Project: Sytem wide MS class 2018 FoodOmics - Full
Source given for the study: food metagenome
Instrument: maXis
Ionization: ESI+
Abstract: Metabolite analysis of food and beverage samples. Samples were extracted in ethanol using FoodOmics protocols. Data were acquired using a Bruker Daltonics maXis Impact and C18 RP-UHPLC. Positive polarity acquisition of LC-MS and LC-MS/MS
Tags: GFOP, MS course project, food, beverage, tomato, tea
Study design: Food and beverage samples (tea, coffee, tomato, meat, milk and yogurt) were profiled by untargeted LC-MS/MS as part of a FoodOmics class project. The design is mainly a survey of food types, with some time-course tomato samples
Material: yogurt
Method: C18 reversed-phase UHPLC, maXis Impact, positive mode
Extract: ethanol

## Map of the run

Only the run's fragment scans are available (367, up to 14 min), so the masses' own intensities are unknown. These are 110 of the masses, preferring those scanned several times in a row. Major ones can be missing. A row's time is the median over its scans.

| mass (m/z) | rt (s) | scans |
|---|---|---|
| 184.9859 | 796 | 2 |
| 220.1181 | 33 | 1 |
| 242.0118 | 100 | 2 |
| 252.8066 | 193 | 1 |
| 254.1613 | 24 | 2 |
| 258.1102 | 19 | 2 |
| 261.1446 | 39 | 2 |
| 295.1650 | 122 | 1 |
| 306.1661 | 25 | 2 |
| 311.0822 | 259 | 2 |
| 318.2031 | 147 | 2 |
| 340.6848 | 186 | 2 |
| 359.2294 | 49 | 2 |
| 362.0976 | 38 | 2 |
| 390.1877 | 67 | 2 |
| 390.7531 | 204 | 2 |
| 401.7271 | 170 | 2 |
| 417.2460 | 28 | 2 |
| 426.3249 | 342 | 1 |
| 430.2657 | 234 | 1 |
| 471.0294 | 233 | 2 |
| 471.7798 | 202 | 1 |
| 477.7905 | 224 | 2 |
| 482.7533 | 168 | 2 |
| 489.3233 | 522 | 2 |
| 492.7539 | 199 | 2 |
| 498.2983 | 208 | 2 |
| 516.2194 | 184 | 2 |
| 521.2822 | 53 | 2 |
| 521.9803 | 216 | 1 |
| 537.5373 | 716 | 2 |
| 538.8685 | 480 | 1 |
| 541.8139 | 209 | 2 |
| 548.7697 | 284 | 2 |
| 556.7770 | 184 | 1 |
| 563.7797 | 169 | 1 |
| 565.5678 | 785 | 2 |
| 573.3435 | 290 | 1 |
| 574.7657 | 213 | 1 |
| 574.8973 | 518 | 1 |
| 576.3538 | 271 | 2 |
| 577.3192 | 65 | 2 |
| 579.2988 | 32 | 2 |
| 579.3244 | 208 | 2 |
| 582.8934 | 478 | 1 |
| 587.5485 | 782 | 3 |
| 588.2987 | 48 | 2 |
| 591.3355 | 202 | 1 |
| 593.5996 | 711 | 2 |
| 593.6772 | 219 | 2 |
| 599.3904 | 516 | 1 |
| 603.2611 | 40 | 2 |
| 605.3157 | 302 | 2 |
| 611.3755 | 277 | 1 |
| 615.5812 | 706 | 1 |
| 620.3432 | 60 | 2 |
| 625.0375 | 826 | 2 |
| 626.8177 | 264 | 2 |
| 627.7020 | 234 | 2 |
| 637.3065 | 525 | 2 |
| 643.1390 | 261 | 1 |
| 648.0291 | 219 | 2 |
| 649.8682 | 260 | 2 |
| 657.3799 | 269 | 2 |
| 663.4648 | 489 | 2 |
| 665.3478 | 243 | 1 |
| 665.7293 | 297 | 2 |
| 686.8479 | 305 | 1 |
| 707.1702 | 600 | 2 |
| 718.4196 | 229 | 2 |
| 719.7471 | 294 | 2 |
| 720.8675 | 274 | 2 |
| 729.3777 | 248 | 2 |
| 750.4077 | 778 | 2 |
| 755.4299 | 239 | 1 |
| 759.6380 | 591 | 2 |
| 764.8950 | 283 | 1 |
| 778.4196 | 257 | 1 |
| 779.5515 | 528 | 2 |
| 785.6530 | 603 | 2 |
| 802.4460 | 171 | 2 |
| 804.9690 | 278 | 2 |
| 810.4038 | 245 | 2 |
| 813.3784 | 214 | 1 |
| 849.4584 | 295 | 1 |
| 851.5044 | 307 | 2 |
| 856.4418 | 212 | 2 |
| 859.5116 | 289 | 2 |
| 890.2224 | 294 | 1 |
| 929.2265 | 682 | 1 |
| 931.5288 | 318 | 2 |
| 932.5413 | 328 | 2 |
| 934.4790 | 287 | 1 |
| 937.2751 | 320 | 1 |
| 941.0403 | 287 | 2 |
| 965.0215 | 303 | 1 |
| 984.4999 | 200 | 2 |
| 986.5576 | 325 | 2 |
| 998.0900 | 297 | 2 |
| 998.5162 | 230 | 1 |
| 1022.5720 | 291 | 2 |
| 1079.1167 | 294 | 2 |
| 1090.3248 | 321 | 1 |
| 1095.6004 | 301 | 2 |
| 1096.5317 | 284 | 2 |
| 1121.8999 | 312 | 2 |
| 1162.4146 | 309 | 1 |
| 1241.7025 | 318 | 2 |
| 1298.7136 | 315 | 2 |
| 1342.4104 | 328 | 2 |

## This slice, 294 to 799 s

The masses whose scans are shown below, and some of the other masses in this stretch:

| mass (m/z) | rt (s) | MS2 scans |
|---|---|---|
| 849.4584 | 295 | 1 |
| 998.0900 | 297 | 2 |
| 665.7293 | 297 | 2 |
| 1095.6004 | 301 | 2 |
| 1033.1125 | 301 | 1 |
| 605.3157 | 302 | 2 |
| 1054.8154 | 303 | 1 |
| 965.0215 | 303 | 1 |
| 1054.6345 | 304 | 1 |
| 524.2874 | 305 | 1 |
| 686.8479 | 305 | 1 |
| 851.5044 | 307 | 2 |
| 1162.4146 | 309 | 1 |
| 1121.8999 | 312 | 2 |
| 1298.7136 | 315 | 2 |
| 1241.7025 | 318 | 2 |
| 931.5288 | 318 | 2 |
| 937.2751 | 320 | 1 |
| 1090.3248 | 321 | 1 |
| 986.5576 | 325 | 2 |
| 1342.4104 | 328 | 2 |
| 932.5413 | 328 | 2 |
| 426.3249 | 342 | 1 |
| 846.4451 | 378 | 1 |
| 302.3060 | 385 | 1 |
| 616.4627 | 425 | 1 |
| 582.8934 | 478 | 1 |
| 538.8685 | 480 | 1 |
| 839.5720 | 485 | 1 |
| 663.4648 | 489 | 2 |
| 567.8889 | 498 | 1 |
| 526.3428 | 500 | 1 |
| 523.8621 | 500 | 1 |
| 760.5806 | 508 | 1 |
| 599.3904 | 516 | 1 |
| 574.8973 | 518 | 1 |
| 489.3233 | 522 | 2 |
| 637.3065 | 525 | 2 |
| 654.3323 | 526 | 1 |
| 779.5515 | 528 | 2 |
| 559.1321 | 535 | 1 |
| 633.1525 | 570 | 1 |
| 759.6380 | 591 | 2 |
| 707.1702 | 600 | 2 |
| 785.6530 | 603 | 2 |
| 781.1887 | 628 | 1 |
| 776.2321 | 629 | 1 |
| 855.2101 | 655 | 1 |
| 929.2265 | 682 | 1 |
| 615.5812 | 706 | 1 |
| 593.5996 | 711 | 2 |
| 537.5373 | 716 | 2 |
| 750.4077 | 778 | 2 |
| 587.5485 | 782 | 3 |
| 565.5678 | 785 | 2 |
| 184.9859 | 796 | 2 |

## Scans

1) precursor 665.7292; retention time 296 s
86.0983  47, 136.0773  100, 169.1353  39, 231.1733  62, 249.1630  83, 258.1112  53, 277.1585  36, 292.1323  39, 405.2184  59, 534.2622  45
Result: No confident match or formula.

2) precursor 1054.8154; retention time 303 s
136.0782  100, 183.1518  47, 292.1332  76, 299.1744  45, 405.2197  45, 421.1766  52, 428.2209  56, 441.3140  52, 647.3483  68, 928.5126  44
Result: No confident match or formula.

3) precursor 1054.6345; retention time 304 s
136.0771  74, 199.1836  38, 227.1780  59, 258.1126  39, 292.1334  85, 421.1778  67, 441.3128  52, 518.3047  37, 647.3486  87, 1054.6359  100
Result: By mass alone: 136.0771 C8H10NO+. Often a marker: 136.0771 (tyrosine immonium); isomers are possible.

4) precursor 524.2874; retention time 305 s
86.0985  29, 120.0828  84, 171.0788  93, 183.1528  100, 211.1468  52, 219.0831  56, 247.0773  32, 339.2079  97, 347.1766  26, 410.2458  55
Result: No annotation.

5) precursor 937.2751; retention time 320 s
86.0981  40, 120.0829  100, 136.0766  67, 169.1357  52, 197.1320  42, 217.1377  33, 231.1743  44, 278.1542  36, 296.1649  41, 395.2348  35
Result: By mass alone: 136.0766 C8H10NO+. Often a marker: 136.0766 (tyrosine immonium); isomers are possible.

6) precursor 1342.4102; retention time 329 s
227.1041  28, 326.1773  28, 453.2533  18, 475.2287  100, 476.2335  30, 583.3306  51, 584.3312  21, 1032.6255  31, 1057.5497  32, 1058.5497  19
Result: No annotation.

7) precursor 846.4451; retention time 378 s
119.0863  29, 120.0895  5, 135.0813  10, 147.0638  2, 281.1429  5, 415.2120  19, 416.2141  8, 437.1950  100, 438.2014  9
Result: By mass alone: 135.0813 C9H11O+, 119.0863 C9H11+.

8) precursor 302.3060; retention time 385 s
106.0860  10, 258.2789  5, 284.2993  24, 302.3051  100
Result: Ion formula C18H40NO2+; adduct and structure open.

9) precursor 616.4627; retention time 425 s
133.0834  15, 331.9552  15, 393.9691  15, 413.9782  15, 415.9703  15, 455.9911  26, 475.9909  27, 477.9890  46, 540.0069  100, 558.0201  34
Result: Ion formula probably C30H66NO11+. The call may need more than this one scan. Much of the strong signal is not assigned to this ion.

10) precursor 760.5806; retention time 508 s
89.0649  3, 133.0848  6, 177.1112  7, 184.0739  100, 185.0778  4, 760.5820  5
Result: Tentatively the lipid PC 34:1 (C42H82NO8P, [M+H]+). This scan alone may not settle the call. (p = 0.55).
Assigned peaks:
  760.5820 = precursor
  184.0739 = C5H15NO4P+

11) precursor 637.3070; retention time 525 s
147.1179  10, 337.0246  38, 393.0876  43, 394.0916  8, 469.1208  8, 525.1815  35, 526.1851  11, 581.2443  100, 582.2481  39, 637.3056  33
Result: Ion formula probably C33H51O8P2+. (p = 0.58).
Ranked candidates for C33H50O8P2 [M+H]+:
  47% CC(C)(C)c1ccc(OP2(=O)OCC3(CO2)COP(=O)(Oc2ccc(C(C)(C)C)cc2C(C)(C)C)OC3)c(C(C)(C)C)c1
  53% none of these
Assigned peaks:
  637.3056 = precursor
  581.2443 = C29H43O8P2+
  525.1815 = C25H35O8P2+
  469.1208 = C21H27O8P2+
  393.0876 = C15H23O8P2+
  337.0246 = C11H15O8P2+
  147.1179 = C11H15+

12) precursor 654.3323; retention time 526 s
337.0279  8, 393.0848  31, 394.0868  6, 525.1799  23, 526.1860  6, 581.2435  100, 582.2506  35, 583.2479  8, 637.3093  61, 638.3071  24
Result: Ion formula probably C33H54NO8P2+. The call may need more than this one scan. (p = 0.65).
Ranked candidates for C33H50O8P2 [M+NH4]+:
  34% CC(C)(C)c1ccc(OP2(=O)OCC3(CO2)COP(=O)(Oc2ccc(C(C)(C)C)cc2C(C)(C)C)OC3)c(C(C)(C)C)c1
  66% none of these
Assigned peaks:
  637.3093 = C33H51O8P2+
  582.2506 = C29H44O8P2+•
  581.2435 = C29H43O8P2+
  525.1799 = C25H35O8P2+

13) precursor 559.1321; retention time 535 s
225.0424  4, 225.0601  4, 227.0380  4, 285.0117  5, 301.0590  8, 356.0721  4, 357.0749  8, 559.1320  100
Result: Likely siloxane background ion. This scan alone may not settle the call. (p = 0.93)

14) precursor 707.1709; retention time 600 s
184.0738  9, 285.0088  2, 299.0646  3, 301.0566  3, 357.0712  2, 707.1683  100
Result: Likely siloxane background ion. This scan alone may not settle the call. (p = 0.93)

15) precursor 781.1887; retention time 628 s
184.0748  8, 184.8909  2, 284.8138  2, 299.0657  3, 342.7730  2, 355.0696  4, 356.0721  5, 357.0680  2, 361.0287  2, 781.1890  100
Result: Likely siloxane background ion. (p = 0.95)

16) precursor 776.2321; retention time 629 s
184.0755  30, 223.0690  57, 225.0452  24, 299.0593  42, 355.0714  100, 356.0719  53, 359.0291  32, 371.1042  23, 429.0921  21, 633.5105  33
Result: Likely siloxane background ion. (p = 0.95)

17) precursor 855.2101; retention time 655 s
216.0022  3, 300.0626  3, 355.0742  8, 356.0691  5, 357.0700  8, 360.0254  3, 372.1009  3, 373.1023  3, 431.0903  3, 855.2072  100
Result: Likely siloxane background ion. (p = 0.95)

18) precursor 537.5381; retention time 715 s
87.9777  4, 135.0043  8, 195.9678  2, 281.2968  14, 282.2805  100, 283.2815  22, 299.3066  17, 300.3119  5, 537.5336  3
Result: [M+H]+ of C34H68N2O2; a weak lead is N-[2-(hexadecanoylamino)ethyl]hexadecanamide, CCCCCCCCCCCCCCCC(=O)NCCNC(=O)CCCCCCCCCCCCCCC or something close to it. (p = 0.68). Likely class: Fatty Acyls.
Assigned peaks:
  537.5336 = precursor
  299.3066 = C18H39N2O+
  282.2805 = C18H36NO+
  281.2968 = C18H37N2+

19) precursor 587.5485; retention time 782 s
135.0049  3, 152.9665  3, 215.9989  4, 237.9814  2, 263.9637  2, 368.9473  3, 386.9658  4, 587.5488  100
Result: Ion formula C36H72N2NaO2+; adduct and structure open. Another ion of the same compound would help confirm this.

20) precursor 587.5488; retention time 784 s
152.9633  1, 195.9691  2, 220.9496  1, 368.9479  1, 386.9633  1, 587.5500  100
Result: Ion formula C36H72N2NaO2+; adduct and structure open. Another ion of the same compound would help confirm this.

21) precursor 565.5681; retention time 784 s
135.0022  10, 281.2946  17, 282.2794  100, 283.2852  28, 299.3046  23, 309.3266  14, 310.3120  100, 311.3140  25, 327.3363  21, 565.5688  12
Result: [M+H]+ of C36H72N2O2; probably N-[2-(hexadecanoylamino)ethyl]octadecanamide, CCCCCCCCCCCCCCCCCC(=O)NCCNC(=O)CCCCCCCCCCCCCCC or a near isomer. (p = 0.73). Likely class: Fatty Acyls.
Assigned peaks:
  565.5688 = precursor
  327.3363 = C20H43N2O+
  310.3120 = C20H40NO+
  309.3266 = C20H41N2+
  282.2794 = C18H36NO+
  281.2946 = C18H37N2+

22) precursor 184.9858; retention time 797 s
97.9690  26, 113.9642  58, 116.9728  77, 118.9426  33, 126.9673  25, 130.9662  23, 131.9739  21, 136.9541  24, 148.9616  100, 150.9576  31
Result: Likely inorganic or metal-containing ion. (p = 0.80)

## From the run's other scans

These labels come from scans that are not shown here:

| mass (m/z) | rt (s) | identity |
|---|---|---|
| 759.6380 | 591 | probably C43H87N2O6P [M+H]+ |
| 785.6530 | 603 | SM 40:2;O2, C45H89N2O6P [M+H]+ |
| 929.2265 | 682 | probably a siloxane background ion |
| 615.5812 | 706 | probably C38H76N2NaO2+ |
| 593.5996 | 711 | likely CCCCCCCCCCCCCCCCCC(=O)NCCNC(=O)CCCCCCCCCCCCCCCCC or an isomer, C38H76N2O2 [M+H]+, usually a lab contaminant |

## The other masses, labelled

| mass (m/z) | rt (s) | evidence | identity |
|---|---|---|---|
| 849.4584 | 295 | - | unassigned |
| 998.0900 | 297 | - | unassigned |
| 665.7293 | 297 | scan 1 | unassigned |
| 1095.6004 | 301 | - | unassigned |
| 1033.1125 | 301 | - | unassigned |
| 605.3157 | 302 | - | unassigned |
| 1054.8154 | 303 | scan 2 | unassigned |
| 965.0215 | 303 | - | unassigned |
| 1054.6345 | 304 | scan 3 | unassigned |
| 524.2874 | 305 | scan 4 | unassigned |
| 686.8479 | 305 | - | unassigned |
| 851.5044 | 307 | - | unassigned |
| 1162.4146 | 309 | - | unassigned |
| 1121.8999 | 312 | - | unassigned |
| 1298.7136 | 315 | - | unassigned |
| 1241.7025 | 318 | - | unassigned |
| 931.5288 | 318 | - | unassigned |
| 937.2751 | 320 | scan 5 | unassigned |
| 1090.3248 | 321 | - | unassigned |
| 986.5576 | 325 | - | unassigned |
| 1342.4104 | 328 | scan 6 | unassigned |
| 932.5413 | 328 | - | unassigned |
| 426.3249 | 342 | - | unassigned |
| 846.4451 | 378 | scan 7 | unassigned |
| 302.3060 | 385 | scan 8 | probably C18H40NO2+ |
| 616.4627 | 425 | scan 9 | tentatively C30H66NO11+ (the spectrum may be mixed) |
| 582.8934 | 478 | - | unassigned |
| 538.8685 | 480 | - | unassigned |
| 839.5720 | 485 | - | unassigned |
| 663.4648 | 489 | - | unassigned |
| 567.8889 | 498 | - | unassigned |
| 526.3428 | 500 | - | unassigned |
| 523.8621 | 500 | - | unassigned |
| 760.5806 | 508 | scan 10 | tentatively PC 34:1, C42H82NO8P [M+H]+ |
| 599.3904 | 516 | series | probably an ethoxylated polymer, one of a series with steps of C2H4O |
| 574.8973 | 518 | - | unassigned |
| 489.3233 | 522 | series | probably an ethoxylated polymer, one of a series with steps of C2H4O |
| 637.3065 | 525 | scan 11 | tentatively C33H51O8P2+ |
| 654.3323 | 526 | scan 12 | tentatively C33H54NO8P2+ |
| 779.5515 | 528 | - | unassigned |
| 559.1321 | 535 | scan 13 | probably a siloxane background ion |
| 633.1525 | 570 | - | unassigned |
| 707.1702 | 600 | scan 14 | probably a siloxane background ion |
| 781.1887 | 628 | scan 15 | probably a siloxane background ion |
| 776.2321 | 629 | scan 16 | probably a siloxane background ion |
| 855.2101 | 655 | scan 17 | probably a siloxane background ion |
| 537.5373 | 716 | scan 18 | tentatively N-[2-(hexadecanoylamino)ethyl]hexadecanamide or an isomer, C34H68N2O2 [M+H]+, usually a lab contaminant |
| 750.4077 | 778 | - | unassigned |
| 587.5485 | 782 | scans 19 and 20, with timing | probably [M+Na]+ of the molecule that gives 565.5678 (likely N-[2-(hexadecanoylamino)ethyl]octadecanamide or an isomer), usually a lab contaminant |
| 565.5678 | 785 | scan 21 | likely N-[2-(hexadecanoylamino)ethyl]octadecanamide or an isomer, C36H72N2O2 [M+H]+, usually a lab contaminant |
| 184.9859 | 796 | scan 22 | probably an inorganic or metal-containing ion |

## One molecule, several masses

- At 785 s, 2 masses probably come from one molecule, likely N-[2-(hexadecanoylamino)ethyl]octadecanamide or an isomer (C36H72N2O2), usually a lab contaminant: 565.5678 [M+H]+ and 587.5485 [M+Na]+.